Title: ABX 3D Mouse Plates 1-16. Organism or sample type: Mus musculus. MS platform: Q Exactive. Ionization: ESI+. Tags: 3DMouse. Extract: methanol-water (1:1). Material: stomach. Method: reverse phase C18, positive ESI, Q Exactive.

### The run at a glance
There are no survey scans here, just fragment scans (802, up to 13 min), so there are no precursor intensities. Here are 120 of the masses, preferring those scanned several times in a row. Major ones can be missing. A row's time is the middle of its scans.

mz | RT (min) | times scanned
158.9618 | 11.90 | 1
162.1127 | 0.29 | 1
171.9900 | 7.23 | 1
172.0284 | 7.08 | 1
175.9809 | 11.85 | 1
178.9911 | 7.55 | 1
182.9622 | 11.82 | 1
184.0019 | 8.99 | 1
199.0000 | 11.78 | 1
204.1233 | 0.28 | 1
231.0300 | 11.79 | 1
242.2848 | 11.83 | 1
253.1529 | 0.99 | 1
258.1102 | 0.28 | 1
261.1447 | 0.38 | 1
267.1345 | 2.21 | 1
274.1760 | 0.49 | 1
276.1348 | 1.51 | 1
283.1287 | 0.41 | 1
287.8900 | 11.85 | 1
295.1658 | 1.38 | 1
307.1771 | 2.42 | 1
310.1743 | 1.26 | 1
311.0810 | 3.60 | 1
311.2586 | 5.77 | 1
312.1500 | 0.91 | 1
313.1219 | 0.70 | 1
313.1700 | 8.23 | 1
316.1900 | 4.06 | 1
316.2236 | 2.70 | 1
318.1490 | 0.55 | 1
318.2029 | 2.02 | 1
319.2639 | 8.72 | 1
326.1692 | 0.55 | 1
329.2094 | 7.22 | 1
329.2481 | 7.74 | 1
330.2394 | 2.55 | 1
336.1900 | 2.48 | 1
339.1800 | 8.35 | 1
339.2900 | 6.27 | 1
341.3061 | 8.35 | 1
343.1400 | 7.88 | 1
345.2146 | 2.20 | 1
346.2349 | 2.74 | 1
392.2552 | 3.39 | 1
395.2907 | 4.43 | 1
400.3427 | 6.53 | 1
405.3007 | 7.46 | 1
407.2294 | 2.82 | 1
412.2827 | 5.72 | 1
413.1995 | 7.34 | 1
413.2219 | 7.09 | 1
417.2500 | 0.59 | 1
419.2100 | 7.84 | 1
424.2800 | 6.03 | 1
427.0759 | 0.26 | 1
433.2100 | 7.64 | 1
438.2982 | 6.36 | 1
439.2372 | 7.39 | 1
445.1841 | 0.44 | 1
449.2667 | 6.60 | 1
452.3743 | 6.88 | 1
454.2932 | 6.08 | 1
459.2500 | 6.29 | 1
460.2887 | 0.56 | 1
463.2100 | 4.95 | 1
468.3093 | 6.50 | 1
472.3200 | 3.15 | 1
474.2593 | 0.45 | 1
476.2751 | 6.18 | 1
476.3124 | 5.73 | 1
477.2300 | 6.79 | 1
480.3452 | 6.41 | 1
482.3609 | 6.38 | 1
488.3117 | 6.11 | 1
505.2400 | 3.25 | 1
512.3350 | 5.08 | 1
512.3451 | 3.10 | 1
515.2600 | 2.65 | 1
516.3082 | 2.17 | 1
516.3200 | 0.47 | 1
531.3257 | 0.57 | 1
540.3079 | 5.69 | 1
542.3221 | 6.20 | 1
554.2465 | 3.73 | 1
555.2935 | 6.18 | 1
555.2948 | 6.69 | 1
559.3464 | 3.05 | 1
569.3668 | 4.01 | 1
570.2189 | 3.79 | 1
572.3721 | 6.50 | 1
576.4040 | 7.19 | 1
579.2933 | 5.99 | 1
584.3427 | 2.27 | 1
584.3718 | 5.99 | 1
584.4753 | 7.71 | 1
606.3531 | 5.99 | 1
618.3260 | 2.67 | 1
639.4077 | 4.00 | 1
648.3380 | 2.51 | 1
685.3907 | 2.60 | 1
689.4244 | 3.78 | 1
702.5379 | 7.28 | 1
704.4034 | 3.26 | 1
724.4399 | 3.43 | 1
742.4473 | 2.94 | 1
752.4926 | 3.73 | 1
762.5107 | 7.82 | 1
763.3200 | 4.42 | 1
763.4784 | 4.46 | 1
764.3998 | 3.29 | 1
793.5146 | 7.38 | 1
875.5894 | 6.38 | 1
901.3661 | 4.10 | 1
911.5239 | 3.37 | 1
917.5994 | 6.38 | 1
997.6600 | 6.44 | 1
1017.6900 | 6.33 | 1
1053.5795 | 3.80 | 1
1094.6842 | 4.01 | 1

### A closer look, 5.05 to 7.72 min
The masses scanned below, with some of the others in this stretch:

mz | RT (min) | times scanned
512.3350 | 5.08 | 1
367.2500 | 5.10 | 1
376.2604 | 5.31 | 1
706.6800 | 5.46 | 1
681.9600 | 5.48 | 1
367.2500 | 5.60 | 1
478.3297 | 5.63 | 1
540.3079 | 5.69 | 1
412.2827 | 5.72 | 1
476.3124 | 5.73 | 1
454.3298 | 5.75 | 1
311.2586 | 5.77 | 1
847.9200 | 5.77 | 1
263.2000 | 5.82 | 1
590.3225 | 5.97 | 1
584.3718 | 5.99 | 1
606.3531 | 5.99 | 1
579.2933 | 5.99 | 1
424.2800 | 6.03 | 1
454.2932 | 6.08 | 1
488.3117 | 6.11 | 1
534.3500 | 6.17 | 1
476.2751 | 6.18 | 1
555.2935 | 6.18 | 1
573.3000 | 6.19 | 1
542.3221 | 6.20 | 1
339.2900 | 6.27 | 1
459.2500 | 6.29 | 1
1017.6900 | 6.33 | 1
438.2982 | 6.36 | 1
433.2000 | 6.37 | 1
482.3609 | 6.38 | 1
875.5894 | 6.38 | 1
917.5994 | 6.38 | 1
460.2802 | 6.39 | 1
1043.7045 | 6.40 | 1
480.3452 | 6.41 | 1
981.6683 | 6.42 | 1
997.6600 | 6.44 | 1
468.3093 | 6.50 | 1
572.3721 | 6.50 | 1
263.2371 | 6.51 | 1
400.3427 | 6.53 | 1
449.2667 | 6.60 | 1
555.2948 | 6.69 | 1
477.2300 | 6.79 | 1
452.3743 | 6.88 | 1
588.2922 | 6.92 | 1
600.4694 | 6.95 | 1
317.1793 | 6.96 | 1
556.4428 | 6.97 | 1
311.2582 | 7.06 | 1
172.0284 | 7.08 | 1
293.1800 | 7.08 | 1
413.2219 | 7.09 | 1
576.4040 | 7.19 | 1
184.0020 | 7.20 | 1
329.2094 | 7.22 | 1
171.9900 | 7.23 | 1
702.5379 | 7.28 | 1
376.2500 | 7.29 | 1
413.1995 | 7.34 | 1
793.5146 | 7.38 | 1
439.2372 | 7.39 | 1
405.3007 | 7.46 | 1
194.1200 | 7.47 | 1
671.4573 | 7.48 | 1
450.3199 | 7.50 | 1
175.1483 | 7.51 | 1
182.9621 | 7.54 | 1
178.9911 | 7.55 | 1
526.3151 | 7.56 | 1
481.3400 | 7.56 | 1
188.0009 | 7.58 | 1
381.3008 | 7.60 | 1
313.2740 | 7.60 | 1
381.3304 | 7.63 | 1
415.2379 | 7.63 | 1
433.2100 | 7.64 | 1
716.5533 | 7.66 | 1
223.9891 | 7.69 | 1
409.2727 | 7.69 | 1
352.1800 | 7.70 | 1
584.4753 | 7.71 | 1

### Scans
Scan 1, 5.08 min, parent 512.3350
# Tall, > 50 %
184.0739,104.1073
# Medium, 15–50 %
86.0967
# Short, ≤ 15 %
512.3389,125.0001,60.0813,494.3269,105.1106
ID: Tentatively the lipid LPC 16:0;O (C24H50NO8P, [M+H]+).
Peaks: 60.0813 C3H10N+; 86.0967 C5H12N+; 104.1073 C5H14NO+; 125.0001 C2H6O4P+; 184.0739 C5H15NO4P+; 494.3269 C24H49NO7P+; 512.3389 C24H51NO8P+ (precursor)

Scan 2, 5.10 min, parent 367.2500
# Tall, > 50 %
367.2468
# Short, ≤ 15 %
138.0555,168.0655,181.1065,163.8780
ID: Ion formula probably C21H35O5+. This scan alone may not settle the call.

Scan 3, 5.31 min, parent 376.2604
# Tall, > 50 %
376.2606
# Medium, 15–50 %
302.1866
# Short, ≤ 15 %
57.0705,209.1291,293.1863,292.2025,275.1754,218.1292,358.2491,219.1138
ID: [M+H]+ of C21H33N3O3, probably CC(C)(C)C(=O)Nc1cc(NC(=O)C(C)(C)C)cc(NC(=O)C(C)(C)C)c1. Likely class: Benzene and substituted derivatives.
Possible structures for C21H33N3O3 [M+H]+ (probability): CC(C)(C)C(=O)Nc1cc(NC(=O)C(C)(C)C)cc(NC(=O)C(C)(C)C)c1 74%; none of these 26%
Peaks: 57.0705 C4H9+ (*C(C)(C)C); 209.1291 C11H17N2O2+; 218.1292 C12H16N3O+; 219.1138 C12H15N2O2+; 275.1754 C16H23N2O2+ (*c1cc(NC(=O)C(C)(C)C)cc(NC(=O)C(C)(C)C)c1); 292.2025 C16H26N3O2+ (*Nc1cc(NC(=O)C(C)(C)C)cc(NC(=O)C(C)(C)C)c1); 293.1863 C16H25N2O3+; 302.1866 C17H24N3O2+; 358.2491 C21H32N3O2+; 376.2606 C21H34N3O3+ (precursor)

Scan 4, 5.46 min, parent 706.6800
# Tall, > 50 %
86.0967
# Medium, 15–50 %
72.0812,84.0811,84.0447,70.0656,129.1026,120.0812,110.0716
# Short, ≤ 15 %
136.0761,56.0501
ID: Fragments with one fitting formula: 136.0761 C8H10NO+, 129.1026 C6H13N2O+, 120.0812 C8H10N+, 110.0716 C5H8N3+, 86.0967 C5H12N+, 84.0811 C5H10N+, 84.0447 C4H6NO+, 72.0812 C4H10N+, 70.0656 C4H8N+, 56.0501 C3H6N+. Often a marker: 120.0812 (phenylalanine immonium), 110.0716 (histidine immonium), 86.0967 (leucine or isoleucine immonium); isomers are possible. Formula candidates: C44H88N3O3+ 0.13. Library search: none.

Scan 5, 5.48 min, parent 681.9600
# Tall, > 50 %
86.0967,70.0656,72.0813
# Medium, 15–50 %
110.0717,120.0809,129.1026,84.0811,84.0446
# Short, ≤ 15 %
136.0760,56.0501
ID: Fragments with one fitting formula: 136.0760 C8H10NO+, 129.1026 C6H13N2O+, 120.0809 C8H10N+, 110.0717 C5H8N3+, 86.0967 C5H12N+, 84.0811 C5H10N+, 84.0446 C4H6NO+, 72.0813 C4H10N+, 70.0656 C4H8N+, 56.0501 C3H6N+. Often a marker: 120.0809 (phenylalanine immonium), 110.0717 (histidine immonium), 86.0967 (leucine or isoleucine immonium); isomers are possible. No confident formula. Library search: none.

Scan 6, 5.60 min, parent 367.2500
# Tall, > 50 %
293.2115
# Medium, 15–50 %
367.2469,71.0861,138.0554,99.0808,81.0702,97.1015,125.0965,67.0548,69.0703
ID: Ion formula probably C21H35O5+. This scan alone may not settle the call.
Peaks: 67.0548 C5H7+; 69.0703 C5H9+; 71.0861 C5H11+; 81.0702 C6H9+; 97.1015 C7H13+; 99.0808 C6H11O+; 125.0965 C8H13O+; 293.2115 C18H29O3+; 367.2469 C21H35O5+ (precursor)

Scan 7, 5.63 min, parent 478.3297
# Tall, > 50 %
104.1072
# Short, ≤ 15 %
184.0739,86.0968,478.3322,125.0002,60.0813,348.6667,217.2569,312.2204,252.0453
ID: Probably LPC O-16:2, C24H48NO6P, as [M+H]+.
Peaks: 86.0968 C5H12N+; 104.1072 C5H14NO+; 125.0002 C2H6O4P+; 184.0739 C5H15NO4P+; 478.3322 C24H49NO6P+ (precursor)

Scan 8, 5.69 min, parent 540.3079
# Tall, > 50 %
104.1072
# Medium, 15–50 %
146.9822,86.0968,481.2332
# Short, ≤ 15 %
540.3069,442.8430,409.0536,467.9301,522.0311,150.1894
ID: Ion C26H48NNaO7P+, likely [M+Na]+ of C26H48NO7P; structure open. Likely class: Glycerophospholipids. This scan alone may not settle the call.
Peaks: 86.0968 C5H12N+; 104.1072 C5H14NO+; 146.9822 C2H5NaO4P+; 481.2332 C23H39NaO7P+; 540.3069 C26H48NNaO7P+ (precursor)

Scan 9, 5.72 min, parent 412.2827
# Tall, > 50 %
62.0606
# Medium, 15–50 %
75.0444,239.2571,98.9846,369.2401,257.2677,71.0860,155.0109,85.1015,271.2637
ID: Probably LPE O-14:0, C19H42NO6P, as [M+H]+.
Peaks: 62.0606 C2H8NO+; 71.0860 C5H11+; 75.0444 C3H7O2+; 85.1015 C6H13+; 98.9846 H4O4P+; 155.0109 C3H8O5P+; 271.2637 C17H35O2+; 369.2401 C17H38O6P+

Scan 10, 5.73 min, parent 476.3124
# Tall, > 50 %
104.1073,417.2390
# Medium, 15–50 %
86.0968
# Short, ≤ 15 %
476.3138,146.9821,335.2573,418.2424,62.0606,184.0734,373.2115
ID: Probably LPC O-14:0, C22H48NO6P, as [M+Na]+.
Peaks: 86.0968 C5H12N+; 104.1073 C5H14NO+; 146.9821 C2H5NaO4P+; 417.2390 C19H39NaO6P+; 476.3138 C22H48NNaO6P+ (precursor)

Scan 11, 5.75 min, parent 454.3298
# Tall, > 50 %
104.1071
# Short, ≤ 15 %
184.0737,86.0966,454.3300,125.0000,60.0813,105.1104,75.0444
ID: Appears at about the same time as scan 10, and the two masses fit one molecule, C22H48NO6P, as [M+Na]+ there and [M+H]+ here. Probably LPC O-14:0, C22H48NO6P, as [M+H]+.
Peaks: 86.0966 C5H12N+; 104.1071 C5H14NO+; 125.0000 C2H6O4P+; 184.0737 C5H15NO4P+; 454.3300 C22H49NO6P+ (precursor)

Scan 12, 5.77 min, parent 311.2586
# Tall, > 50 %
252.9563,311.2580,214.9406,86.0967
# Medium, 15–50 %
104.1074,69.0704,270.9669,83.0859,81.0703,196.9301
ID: Fragments with one fitting formula: 104.1074 C5H14NO+, 86.0967 C5H12N+, 83.0859 C6H11+, 81.0703 C6H9+, 69.0704 C5H9+. Often a marker: 104.1074 (choline), 86.0967 (leucine or isoleucine immonium); isomers are possible. No confident formula. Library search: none.

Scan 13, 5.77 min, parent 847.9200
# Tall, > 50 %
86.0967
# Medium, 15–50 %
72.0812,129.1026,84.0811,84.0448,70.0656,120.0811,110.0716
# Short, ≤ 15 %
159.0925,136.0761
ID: Fragments with one fitting formula: 159.0925 C10H11N2+, 136.0761 C8H10NO+, 129.1026 C6H13N2O+, 120.0811 C8H10N+, 110.0716 C5H8N3+, 86.0967 C5H12N+, 84.0811 C5H10N+, 84.0448 C4H6NO+, 72.0812 C4H10N+, 70.0656 C4H8N+. Often a marker: 120.0811 (phenylalanine immonium), 110.0716 (histidine immonium), 86.0967 (leucine or isoleucine immonium); isomers are possible. No confident formula. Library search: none.

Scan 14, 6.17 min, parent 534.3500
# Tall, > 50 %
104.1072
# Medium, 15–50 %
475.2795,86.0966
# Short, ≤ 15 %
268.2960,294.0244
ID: Fragments with one fitting formula: 104.1072 C5H14NO+, 86.0966 C5H12N+. Often a marker: 104.1072 (choline), 86.0966 (leucine or isoleucine immonium); isomers are possible. No confident formula. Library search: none.

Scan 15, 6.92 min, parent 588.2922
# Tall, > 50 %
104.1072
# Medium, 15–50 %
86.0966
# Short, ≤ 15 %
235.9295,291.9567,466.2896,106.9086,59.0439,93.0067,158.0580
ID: Fragments with one fitting formula: 104.1072 C5H14NO+, 86.0966 C5H12N+. Often a marker: 104.1072 (choline), 86.0966 (leucine or isoleucine immonium); isomers are possible. No confident formula. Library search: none.

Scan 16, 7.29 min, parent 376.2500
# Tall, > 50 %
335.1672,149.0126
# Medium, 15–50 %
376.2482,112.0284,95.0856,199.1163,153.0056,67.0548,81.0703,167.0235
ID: Fragments with one fitting formula: 95.0856 C7H11+, 81.0703 C6H9+, 67.0548 C5H7+. No confident formula. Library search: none.

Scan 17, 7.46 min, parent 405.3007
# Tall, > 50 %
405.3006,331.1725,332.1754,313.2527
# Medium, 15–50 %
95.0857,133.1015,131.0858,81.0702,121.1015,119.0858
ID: The ion is C25H41O4+. Likely class: Glycerolipids.
Peaks: 81.0702 C6H9+; 95.0857 C7H11+; 119.0858 C9H11+; 121.1015 C9H13+; 131.0858 C10H11+; 133.1015 C10H13+; 313.2527 C22H33O+; 405.3006 C25H41O4+ (precursor)

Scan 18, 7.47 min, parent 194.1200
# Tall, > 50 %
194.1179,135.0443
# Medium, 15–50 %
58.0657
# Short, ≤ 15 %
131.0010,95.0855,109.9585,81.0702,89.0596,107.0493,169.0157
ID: Ion C11H16NO2+, likely [M+H]+ of C11H15NO2; structure open.
Possible structures for C11H15NO2 [M+H]+ (probability): Butyl 4-aminobenzoate, CCCCOC(=O)c1ccc(N)cc1 34%; pentyl pyridine-4-carboxylate, CCCCCOC(=O)c1ccncc1 4%; none of these 62%
Peaks: 58.0657 C3H8N+; 81.0702 C6H9+; 95.0855 C7H11+; 135.0443 C8H7O2+; 194.1179 C11H16NO2+ (precursor)

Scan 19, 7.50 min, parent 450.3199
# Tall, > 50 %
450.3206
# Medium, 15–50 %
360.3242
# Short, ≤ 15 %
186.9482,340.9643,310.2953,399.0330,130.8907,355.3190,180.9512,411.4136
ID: Ion formula probably C24H45NNaO5+. This scan alone may not settle the call.

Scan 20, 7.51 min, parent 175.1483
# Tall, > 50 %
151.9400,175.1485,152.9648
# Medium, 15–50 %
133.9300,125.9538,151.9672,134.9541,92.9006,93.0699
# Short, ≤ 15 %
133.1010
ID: Ion formula probably C13H19+. Some main peaks are unassigned, so the spectrum may be mixed.

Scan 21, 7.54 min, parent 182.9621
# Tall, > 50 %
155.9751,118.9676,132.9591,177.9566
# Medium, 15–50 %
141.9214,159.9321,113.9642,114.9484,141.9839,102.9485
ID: Likely inorganic or metal-containing ion.

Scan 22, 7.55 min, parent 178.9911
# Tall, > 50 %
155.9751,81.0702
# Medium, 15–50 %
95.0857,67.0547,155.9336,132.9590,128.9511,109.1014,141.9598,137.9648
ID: Likely inorganic or metal-containing ion.

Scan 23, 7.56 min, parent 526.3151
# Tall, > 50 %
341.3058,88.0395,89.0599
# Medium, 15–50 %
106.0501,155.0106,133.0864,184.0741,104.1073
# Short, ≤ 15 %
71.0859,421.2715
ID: Tentatively the lipid LPS 18:0 (C24H48NO9P, [M+H]+).
Peaks: 71.0859 C5H11+; 88.0395 C3H6NO2+; 89.0599 C4H9O2+; 104.1073 C5H14NO+; 106.0501 C3H8NO3+; 133.0864 C6H13O3+; 155.0106 C3H8O5P+; 184.0741 C5H15NO4P+; 341.3058 C21H41O3+; 421.2715 C21H42O6P+

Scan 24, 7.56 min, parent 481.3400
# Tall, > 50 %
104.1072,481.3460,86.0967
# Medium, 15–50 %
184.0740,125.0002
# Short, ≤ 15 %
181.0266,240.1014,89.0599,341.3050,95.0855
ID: Fragments with one fitting formula: 104.1072 C5H14NO+, 89.0599 C4H9O2+, 86.0967 C5H12N+. Often a marker: 104.1072 (choline); isomers are possible. No confident formula. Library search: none.

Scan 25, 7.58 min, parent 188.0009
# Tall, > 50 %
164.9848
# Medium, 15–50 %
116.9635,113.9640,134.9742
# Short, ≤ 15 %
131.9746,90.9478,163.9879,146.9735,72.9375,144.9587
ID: Likely inorganic or metal-containing ion.

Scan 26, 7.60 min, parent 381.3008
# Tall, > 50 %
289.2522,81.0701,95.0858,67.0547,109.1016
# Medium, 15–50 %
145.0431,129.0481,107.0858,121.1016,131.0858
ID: Ion C23H41O4+, likely [M+H]+ of C23H40O4; structure open.
Peaks: 67.0547 C5H7+; 81.0701 C6H9+; 95.0858 C7H11+; 107.0858 C8H11+; 109.1016 C8H13+; 121.1016 C9H13+; 131.0858 C10H11+; 289.2522 C20H33O+

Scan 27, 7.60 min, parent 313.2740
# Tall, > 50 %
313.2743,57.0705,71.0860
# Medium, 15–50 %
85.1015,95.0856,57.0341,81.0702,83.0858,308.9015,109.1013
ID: Probably MG 16:0, C19H38O4, as [M+H-H2O]+.
Peaks: 57.0341 C3H5O+; 57.0705 C4H9+; 71.0860 C5H11+; 81.0702 C6H9+; 83.0858 C6H11+; 85.1015 C6H13+; 95.0856 C7H11+; 109.1013 C8H13+; 313.2743 C19H37O3+ (precursor)

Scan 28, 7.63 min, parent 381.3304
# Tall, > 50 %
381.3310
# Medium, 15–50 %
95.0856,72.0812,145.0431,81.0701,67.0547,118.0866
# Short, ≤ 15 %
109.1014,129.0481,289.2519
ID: Fragments with one fitting formula: 118.0866 C5H12NO2+, 109.1014 C8H13+, 95.0856 C7H11+, 81.0701 C6H9+, 72.0812 C4H10N+, 67.0547 C5H7+. No confident formula. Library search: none.

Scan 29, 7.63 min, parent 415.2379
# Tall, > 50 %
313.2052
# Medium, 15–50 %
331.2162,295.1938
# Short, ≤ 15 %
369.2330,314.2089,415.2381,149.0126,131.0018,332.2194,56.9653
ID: Formula candidates: C19H35N4O4S+ 0.22. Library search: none.

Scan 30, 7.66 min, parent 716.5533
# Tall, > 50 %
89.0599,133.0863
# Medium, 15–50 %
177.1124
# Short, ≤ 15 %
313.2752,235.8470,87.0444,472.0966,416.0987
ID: Ion C36H78NO12+, likely [M+NH4]+ of C36H74O12; structure open. Likely class: Organooxygen compounds.
Possible structures for C36H74O12 [M+NH4]+ (probability): CCCCCCCCCCCCCCOCCOCCOCCOCCOCCOCCOCCOCCOCCOCCOCCO 46%; none of these 54%
Peaks: 87.0444 C4H7O2+; 89.0599 C4H9O2+; 133.0863 C6H13O3+; 177.1124 C8H17O4+; 313.2752 C19H37O3+

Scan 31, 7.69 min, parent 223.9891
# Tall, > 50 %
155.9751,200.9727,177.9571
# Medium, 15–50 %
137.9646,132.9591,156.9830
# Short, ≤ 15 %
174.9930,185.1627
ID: Likely inorganic or metal-containing ion.

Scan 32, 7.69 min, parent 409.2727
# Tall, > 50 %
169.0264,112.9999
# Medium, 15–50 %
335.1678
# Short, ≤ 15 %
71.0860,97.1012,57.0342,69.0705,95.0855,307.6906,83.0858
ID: Ion C20H42O6P+, likely [M+H]+ of C20H41O6P; structure open. This scan alone may not settle the call.
Possible structures for C20H41O6P [M+H]+ (probability): CCCCCCCCCCCCCCCC1OCC(COP(=O)(O)OC)O1 (in silico) 14%; none of these 86%
Peaks: 57.0342 C3H5O+; 69.0705 C5H9+; 71.0860 C5H11+; 83.0858 C6H11+; 95.0855 C7H11+; 97.1012 C7H13+; 112.9999 CH6O4P+; 169.0264 C4H10O5P+

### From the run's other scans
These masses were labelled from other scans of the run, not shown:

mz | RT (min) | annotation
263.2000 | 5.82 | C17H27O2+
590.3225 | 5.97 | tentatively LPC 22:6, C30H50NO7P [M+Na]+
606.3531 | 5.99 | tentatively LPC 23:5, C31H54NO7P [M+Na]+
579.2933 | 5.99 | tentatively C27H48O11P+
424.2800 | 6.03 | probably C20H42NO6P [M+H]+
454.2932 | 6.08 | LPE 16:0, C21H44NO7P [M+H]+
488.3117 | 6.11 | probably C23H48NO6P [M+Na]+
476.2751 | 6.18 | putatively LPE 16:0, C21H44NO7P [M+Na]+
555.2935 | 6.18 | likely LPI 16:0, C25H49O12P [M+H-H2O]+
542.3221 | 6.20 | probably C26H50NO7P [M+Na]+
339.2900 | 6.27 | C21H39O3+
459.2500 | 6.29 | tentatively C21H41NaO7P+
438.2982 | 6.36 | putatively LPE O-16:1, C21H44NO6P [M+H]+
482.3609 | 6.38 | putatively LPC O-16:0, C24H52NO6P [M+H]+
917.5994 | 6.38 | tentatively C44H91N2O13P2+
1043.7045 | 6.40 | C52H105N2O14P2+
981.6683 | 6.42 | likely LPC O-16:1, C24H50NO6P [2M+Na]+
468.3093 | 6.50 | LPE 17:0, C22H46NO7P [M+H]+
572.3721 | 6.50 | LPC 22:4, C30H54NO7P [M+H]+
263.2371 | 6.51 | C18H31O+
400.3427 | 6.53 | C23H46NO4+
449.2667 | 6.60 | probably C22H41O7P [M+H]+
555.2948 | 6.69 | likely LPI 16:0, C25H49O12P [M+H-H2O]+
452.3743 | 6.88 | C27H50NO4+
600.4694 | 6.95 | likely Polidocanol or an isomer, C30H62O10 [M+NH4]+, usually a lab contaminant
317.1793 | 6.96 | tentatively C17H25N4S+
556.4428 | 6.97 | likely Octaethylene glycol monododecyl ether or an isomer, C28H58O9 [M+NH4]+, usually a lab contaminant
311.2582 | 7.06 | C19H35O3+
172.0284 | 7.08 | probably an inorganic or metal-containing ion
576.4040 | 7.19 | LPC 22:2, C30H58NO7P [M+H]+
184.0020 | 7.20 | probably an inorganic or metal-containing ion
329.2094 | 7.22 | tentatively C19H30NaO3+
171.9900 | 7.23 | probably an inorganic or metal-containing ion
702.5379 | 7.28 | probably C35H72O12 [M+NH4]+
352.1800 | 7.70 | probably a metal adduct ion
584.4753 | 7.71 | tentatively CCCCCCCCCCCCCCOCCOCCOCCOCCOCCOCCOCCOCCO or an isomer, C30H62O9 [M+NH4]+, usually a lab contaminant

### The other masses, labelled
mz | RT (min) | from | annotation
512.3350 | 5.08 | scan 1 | tentatively LPC 16:0;O, C24H50NO8P [M+H]+
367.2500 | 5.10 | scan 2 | tentatively C21H35O5+
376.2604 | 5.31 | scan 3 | likely CC(C)(C)C(=O)Nc1cc(NC(=O)C(C)(C)C)cc(NC(=O)C(C)(C)C)c1, C21H33N3O3 [M+H]+, usually a lab contaminant
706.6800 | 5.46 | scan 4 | unassigned
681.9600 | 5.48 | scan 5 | unassigned
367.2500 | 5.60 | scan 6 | tentatively C21H35O5+
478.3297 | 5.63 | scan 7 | likely LPC O-16:2, C24H48NO6P [M+H]+
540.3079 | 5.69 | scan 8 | probably C26H48NO7P [M+Na]+
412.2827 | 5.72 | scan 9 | likely LPE O-14:0, C19H42NO6P [M+H]+
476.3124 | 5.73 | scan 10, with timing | probably [M+Na]+ of the molecule that gives 454.3298 (likely LPC O-14:0)
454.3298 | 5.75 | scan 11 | likely LPC O-14:0, C22H48NO6P [M+H]+
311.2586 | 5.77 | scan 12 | unassigned
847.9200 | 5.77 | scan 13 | unassigned
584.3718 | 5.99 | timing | probably [M+H]+ of the molecule that gives 606.3531 (tentatively LPC 23:5)
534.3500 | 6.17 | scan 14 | unassigned
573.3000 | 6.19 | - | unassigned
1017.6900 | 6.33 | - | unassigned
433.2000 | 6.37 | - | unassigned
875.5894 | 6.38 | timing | probably [2M+H]+ of the molecule that gives 438.2982 (putatively LPE O-16:1)
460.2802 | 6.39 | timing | probably [M+Na]+ of the molecule that gives 438.2982 (putatively LPE O-16:1)
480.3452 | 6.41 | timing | probably [M+H]+ of the molecule that gives 981.6683 (likely LPC O-16:1)
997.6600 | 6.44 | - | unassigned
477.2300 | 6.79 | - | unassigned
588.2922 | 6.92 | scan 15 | unassigned
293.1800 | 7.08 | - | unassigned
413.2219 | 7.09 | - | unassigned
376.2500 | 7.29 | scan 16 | unassigned
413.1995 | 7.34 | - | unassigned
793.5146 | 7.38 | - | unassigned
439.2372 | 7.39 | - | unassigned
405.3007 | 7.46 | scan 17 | C25H41O4+
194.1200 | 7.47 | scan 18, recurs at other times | probably C11H15NO2 [M+H]+ (perhaps background, or a peak's tail)
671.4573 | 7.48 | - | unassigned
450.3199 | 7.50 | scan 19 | tentatively C24H45NNaO5+
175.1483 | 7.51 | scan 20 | tentatively C13H19+ (the spectrum may be mixed)
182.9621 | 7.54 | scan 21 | probably an inorganic or metal-containing ion
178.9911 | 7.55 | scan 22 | probably an inorganic or metal-containing ion
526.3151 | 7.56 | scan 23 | tentatively LPS 18:0, C24H48NO9P [M+H]+
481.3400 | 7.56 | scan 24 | unassigned
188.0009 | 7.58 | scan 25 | probably an inorganic or metal-containing ion
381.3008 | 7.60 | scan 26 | probably C23H40O4 [M+H]+
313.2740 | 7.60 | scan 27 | likely MG 16:0, C19H38O4 [M+H-H2O]+
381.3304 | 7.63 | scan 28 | unassigned
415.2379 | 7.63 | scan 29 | unassigned
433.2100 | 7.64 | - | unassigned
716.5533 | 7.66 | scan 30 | probably C36H74O12 [M+NH4]+, in a PEG-type series, so probably a contaminant
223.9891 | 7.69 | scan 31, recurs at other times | probably an inorganic or metal-containing ion (perhaps background, or a peak's tail)
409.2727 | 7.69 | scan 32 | probably C20H41O6P [M+H]+

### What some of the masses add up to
- At 5.75 min, 2 masses probably come from one molecule, likely LPC O-14:0 (C22H48NO6P): 454.3298 [M+H]+ and 476.3124 [M+Na]+.
- At 5.99 min, 2 masses probably come from one molecule, tentatively LPC 23:5 (C31H54NO7P): 606.3531 [M+Na]+ and 584.3718 [M+H]+.
- At 6.36 min, 3 masses probably come from one molecule, putatively LPE O-16:1 (C21H44NO6P): 438.2982 [M+H]+, 460.2802 [M+Na]+ and 875.5894 [2M+H]+.
- At 6.42 min, 2 masses probably come from one molecule, likely LPC O-16:1 (C24H50NO6P): 981.6683 [2M+Na]+ and 480.3452 [M+H]+.